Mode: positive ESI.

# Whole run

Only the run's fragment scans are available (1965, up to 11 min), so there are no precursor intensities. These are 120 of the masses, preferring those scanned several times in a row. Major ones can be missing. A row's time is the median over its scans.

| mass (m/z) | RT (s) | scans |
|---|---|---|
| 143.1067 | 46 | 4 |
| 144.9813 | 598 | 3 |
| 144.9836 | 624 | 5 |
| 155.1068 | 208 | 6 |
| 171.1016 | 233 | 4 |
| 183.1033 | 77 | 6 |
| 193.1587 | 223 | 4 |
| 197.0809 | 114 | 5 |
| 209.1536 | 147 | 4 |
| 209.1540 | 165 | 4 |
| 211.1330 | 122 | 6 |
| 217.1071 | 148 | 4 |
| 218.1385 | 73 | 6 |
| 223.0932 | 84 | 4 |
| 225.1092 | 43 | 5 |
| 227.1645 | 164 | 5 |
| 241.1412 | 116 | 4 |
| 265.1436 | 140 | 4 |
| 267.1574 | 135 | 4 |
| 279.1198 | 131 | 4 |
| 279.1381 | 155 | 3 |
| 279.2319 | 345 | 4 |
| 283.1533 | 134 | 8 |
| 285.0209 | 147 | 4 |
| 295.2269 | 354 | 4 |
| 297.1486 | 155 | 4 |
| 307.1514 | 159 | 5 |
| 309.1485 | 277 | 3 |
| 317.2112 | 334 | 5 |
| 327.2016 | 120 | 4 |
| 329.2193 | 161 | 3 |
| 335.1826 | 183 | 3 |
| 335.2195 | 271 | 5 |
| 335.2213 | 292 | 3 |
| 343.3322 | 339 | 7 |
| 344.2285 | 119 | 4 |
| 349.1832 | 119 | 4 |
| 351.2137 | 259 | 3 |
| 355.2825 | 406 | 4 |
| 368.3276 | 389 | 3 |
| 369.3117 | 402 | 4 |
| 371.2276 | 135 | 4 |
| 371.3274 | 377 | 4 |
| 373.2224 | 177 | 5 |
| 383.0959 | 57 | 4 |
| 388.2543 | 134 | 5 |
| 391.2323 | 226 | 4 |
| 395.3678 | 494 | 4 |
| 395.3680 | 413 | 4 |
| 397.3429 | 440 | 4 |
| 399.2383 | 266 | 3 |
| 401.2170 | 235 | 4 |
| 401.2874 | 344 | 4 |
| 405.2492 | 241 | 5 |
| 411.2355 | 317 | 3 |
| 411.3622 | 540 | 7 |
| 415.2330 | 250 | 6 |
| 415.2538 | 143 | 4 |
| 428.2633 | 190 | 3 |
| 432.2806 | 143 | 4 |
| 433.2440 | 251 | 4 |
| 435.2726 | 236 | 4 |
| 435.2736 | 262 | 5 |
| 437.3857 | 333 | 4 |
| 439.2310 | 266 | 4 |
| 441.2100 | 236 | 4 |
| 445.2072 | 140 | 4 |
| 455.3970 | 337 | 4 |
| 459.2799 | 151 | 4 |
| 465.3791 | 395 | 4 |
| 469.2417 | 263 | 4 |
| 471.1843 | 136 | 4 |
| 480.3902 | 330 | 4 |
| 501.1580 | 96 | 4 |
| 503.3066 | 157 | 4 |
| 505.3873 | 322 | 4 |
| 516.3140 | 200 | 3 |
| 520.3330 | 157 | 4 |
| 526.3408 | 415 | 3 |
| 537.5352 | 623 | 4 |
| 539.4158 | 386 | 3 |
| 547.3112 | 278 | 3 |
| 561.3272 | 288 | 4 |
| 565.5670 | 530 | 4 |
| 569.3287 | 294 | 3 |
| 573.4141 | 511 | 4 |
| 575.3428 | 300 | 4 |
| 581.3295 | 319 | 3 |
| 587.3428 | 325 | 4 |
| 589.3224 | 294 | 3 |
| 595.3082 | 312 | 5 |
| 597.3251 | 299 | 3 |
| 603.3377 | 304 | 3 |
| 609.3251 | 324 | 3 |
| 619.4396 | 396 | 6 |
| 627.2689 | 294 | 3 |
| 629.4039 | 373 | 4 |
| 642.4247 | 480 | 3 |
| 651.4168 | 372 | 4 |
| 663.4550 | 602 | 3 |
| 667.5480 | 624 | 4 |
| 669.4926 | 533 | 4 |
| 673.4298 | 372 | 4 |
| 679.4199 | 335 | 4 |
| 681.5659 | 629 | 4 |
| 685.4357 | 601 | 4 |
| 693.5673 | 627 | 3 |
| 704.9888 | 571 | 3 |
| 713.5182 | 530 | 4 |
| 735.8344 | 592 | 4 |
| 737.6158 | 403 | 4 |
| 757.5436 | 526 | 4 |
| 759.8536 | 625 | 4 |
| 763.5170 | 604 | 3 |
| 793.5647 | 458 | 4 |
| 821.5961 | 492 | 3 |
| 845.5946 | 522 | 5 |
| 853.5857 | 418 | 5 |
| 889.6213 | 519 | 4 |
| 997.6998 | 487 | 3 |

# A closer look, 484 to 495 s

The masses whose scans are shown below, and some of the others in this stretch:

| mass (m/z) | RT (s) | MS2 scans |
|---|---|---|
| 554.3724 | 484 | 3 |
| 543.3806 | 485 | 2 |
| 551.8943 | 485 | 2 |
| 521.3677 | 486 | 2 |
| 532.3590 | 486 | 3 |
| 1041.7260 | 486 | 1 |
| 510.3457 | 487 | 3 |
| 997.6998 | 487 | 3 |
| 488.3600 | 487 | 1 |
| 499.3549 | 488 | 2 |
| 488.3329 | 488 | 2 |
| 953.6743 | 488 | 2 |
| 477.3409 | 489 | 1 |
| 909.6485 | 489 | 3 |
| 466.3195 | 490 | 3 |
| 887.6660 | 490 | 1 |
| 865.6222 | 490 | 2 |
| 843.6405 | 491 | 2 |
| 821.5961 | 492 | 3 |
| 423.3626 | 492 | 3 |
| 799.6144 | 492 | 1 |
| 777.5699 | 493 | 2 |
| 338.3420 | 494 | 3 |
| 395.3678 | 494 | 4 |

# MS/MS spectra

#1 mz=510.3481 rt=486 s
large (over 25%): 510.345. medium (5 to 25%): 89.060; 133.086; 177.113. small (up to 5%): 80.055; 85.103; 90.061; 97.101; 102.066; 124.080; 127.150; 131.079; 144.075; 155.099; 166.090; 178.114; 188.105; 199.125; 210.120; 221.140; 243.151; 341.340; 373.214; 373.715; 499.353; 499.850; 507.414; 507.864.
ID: Best ion formula, uncertain: C25H54NO5P2+. This scan alone may not settle the call.

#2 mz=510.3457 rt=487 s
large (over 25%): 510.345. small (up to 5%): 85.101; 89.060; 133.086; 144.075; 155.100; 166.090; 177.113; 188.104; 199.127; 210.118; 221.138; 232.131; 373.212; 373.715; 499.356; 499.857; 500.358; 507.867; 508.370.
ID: Best ion formula, uncertain: C25H54NO5P2+. This scan alone may not settle the call.

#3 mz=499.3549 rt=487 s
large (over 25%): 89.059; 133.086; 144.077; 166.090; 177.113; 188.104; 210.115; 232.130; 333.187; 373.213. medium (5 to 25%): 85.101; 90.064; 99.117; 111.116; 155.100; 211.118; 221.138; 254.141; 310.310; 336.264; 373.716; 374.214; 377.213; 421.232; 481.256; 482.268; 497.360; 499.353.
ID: Fragments with one fitting formula: 144.077 C5H10N3O2+, 99.117 C7H15+, 89.059 C4H9O2+, 85.101 C6H13+. Possible markers: 89.059 (polyethylene glycol unit). No formula scored well. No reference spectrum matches.

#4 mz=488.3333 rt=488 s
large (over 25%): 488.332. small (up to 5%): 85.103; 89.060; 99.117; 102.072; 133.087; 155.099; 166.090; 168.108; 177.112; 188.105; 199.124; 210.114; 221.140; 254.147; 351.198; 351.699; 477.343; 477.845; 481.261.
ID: Fragments with one fitting formula: 99.117 C7H15+, 89.060 C4H9O2+. Possible markers: 89.060 (polyethylene glycol unit). No formula scored well. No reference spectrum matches.

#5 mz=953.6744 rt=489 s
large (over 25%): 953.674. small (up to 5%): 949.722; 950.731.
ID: Ion formula C48H98NaO16+; adduct and structure open. Another ion of the same compound would help confirm this.

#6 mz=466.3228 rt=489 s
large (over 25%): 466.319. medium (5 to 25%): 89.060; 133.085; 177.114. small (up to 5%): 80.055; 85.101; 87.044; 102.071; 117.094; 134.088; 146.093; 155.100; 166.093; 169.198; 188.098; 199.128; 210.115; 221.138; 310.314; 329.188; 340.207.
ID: Fragments with one fitting formula: 89.060 C4H9O2+, 87.044 C4H7O2+, 85.101 C6H13+. Possible markers: 89.060 (polyethylene glycol unit). No formula scored well. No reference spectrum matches.

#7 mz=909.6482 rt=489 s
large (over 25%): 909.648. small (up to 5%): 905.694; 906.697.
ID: Best ion formula, uncertain: C46H94NaO15+. Another ion of the same compound would help confirm this.

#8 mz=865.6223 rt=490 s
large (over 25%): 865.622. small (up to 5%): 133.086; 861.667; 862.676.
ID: Best ion formula, uncertain: C44H90NaO14+. Another ion of the same compound would help confirm this.

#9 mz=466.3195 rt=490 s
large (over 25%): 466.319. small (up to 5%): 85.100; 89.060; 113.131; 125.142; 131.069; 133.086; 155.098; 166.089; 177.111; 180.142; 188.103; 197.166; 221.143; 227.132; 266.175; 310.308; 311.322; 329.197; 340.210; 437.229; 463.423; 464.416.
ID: Fragments with one fitting formula: 133.086 C6H13O3+, 89.060 C4H9O2+. Possible markers: 133.086 (polyethylene glycol unit), 89.060 (polyethylene glycol unit). No formula scored well. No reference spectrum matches.

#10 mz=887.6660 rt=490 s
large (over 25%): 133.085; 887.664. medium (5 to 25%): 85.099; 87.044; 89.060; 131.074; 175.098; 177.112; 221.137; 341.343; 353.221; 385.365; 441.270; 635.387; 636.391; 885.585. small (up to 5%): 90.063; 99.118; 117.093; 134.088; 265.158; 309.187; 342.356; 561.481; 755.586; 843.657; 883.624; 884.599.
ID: Best ion formula, uncertain: C46H95O15+. Another ion of the same compound would help confirm this.

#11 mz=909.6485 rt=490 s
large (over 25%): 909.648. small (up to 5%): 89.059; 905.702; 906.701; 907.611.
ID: Best ion formula, uncertain: C46H94NaO15+. Another ion of the same compound would help confirm this.

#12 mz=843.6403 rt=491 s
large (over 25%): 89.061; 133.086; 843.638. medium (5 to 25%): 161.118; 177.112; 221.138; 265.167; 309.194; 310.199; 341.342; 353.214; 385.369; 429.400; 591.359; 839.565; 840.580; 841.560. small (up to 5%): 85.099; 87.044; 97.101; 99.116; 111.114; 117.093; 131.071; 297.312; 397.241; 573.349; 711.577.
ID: Best ion formula, uncertain: C44H91O14+. This scan alone may not settle the call.
Annotated peaks: m/z 843.638 precursor; m/z 711.577 C42H79O8+; m/z 591.359 C26H55O14+; m/z 573.349 C26H53O13+; m/z 385.369 C24H49O3+; m/z 341.342 C22H45O2+; m/z 221.138 C10H21O5+; m/z 177.112 C8H17O4+; m/z 161.118 C8H17O3+; m/z 133.086 C6H13O3+; m/z 131.071 C6H11O3+; m/z 99.116 C7H15+; m/z 97.101 C7H13+; m/z 87.044 C4H7O2+

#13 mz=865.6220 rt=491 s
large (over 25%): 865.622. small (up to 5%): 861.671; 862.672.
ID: Best ion formula, uncertain: C44H90NaO14+. Another ion of the same compound would help confirm this.

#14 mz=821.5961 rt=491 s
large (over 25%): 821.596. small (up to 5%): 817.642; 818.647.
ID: Best ion formula, uncertain: C42H86NaO13+. Another ion of the same compound would help confirm this.

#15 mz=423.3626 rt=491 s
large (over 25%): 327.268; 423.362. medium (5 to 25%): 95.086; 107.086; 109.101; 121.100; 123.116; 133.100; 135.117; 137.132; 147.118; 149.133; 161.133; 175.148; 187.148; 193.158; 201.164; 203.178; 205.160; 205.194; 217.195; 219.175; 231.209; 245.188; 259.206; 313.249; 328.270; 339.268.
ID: Ion C30H47O+, likely [M+H]+ of C30H46O; structure open.
Annotated peaks: m/z 423.362 precursor; m/z 339.268 C24H35O+ (loss of C6H12); m/z 327.268 C23H35O+ (loss of C7H12); m/z 259.206 C18H27O+; m/z 219.175 C15H23O+; m/z 217.195 C16H25+; m/z 205.160 C14H21O+; m/z 201.164 C15H21+; m/z 193.158 C13H21O+; m/z 187.148 C14H19+; m/z 175.148 C13H19+; m/z 161.133 C12H17+; m/z 149.133 C11H17+; m/z 147.118 C11H15+; m/z 137.132 C10H17+; m/z 135.117 C10H15+; m/z 133.100 C10H13+; m/z 123.116 C9H15+; m/z 109.101 C8H13+; m/z 107.086 C8H11+; m/z 95.086 C7H11+

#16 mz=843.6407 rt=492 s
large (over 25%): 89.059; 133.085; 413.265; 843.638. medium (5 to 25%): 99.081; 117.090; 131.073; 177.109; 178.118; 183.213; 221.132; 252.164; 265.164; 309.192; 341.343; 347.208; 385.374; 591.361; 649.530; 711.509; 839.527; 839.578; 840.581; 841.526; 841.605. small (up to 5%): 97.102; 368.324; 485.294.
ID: Best ion formula, uncertain: C44H91O14+. This scan alone may not settle the call.

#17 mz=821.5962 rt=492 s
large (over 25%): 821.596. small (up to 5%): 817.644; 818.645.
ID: Best ion formula, uncertain: C42H86NaO13+. Another ion of the same compound would help confirm this.

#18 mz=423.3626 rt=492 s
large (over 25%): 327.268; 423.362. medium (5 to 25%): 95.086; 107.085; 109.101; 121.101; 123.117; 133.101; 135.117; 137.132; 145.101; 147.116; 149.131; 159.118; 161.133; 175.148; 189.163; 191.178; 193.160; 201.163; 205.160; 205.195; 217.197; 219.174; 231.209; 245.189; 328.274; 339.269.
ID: Ion C30H47O+, likely [M+H]+ of C30H46O; structure open.
Annotated peaks: m/z 423.362 precursor; m/z 339.269 C24H35O+ (loss of C6H12); m/z 327.268 C23H35O+ (loss of C7H12); m/z 245.189 C17H25O+; m/z 219.174 C15H23O+; m/z 205.195 C15H25+; m/z 205.160 C14H21O+; m/z 201.163 C15H21+; m/z 175.148 C13H19+; m/z 161.133 C12H17+; m/z 147.116 C11H15+; m/z 145.101 C11H13+; m/z 137.132 C10H17+; m/z 135.117 C10H15+; m/z 133.101 C10H13+; m/z 123.117 C9H15+; m/z 121.101 C9H13+; m/z 109.101 C8H13+; m/z 107.085 C8H11+; m/z 95.086 C7H11+

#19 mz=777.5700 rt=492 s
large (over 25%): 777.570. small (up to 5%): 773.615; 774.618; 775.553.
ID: Best ion formula, uncertain: C40H82NaO12+. Another ion of the same compound would help confirm this.

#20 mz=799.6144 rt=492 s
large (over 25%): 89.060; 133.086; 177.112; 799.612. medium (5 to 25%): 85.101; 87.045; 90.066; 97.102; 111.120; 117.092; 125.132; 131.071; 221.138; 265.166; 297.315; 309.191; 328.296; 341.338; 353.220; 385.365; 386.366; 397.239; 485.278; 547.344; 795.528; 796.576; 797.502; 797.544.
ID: Best ion formula, uncertain: C42H87O13+.
Structure candidates for C42H86O13 [M+H]+, most likely first: CCCCCCCCCCCCCCCCCCOCCOCCOCCOCCOCCOCCOCCOCCOCCOCCOCCOCCO 38%; none of these 62%
Annotated peaks: m/z 799.612 precursor; m/z 397.239 C25H33O4+; m/z 309.191 C14H29O7+; m/z 297.315 C20H41O+; m/z 221.138 C10H21O5+; m/z 177.112 C8H17O4+; m/z 133.086 C6H13O3+; m/z 131.071 C6H11O3+; m/z 125.132 C9H17+; m/z 117.092 C6H13O2+; m/z 97.102 C7H13+; m/z 89.060 C4H9O2+; m/z 87.045 C4H7O2+; m/z 85.101 C6H13+

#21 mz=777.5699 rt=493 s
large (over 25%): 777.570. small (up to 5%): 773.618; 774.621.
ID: Ion formula C40H82NaO12+; adduct and structure open. Another ion of the same compound would help confirm this.

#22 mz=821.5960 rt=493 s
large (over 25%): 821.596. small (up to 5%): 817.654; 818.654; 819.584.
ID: Best ion formula, uncertain: C42H86NaO13+. Another ion of the same compound would help confirm this.

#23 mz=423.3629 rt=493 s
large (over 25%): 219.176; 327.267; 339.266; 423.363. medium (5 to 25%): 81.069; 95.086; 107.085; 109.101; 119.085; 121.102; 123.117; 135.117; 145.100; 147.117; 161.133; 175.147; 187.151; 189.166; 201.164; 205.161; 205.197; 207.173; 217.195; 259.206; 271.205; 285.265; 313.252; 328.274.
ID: Ion C30H47O+, likely [M+H]+ of C30H46O; structure open.
Annotated peaks: m/z 423.363 precursor; m/z 327.267 C23H35O+ (loss of C7H12); m/z 313.252 C22H33O+; m/z 271.205 C19H27O+; m/z 259.206 C18H27O+; m/z 217.195 C16H25+; m/z 201.164 C15H21+; m/z 175.147 C13H19+; m/z 161.133 C12H17+; m/z 147.117 C11H15+; m/z 135.117 C10H15+; m/z 123.117 C9H15+; m/z 121.102 C9H13+; m/z 119.085 C9H11+; m/z 109.101 C8H13+; m/z 107.085 C8H11+; m/z 95.086 C7H11+; m/z 81.069 C6H9+

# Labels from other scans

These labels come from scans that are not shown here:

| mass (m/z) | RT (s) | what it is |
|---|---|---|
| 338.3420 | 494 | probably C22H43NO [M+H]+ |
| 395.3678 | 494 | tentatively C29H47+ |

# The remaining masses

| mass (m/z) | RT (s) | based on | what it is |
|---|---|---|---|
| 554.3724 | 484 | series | likely a PEG-type polymer or detergent, one of a series with steps of C2H4O |
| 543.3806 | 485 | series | likely a PEG-type polymer or detergent, one of a series with steps of C2H4O |
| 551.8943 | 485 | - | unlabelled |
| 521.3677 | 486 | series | likely a PEG-type polymer or detergent, one of a series with steps of C2H4O |
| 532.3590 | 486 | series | likely a PEG-type polymer or detergent, one of a series with steps of C2H4O |
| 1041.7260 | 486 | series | likely a PEG-type polymer or detergent, one of a series with steps of C2H4O |
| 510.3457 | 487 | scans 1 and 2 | tentatively C25H54NO5P2+, in a PEG-type series, so probably a contaminant |
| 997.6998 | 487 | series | likely a PEG-type polymer or detergent, one of a series with steps of C2H4O |
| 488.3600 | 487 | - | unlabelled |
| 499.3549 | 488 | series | likely a PEG-type polymer or detergent, one of a series with steps of C2H4O |
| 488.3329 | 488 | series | likely a PEG-type polymer or detergent, one of a series with steps of C2H4O |
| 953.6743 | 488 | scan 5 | probably C48H98NaO16+, in a PEG-type series, so probably a contaminant |
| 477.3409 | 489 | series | likely a PEG-type polymer or detergent, one of a series with steps of C2H4O |
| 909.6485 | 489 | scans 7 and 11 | tentatively C46H94NaO15+, in a PEG-type series, so probably a contaminant |
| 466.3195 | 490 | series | likely a PEG-type polymer or detergent, one of a series with steps of C2H4O |
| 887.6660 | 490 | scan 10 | tentatively C46H95O15+ |
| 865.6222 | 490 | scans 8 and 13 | tentatively C44H90NaO14+, in a PEG-type series, so probably a contaminant |
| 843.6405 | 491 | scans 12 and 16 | tentatively C44H91O14+ |
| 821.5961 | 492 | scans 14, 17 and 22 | tentatively C42H86NaO13+, in a PEG-type series, so probably a contaminant |
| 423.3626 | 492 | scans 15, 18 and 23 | probably C30H46O [M+H]+ |
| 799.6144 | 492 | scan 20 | tentatively C42H87O13+ |
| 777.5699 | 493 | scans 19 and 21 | tentatively C40H82NaO12+, in a PEG-type series, so probably a contaminant |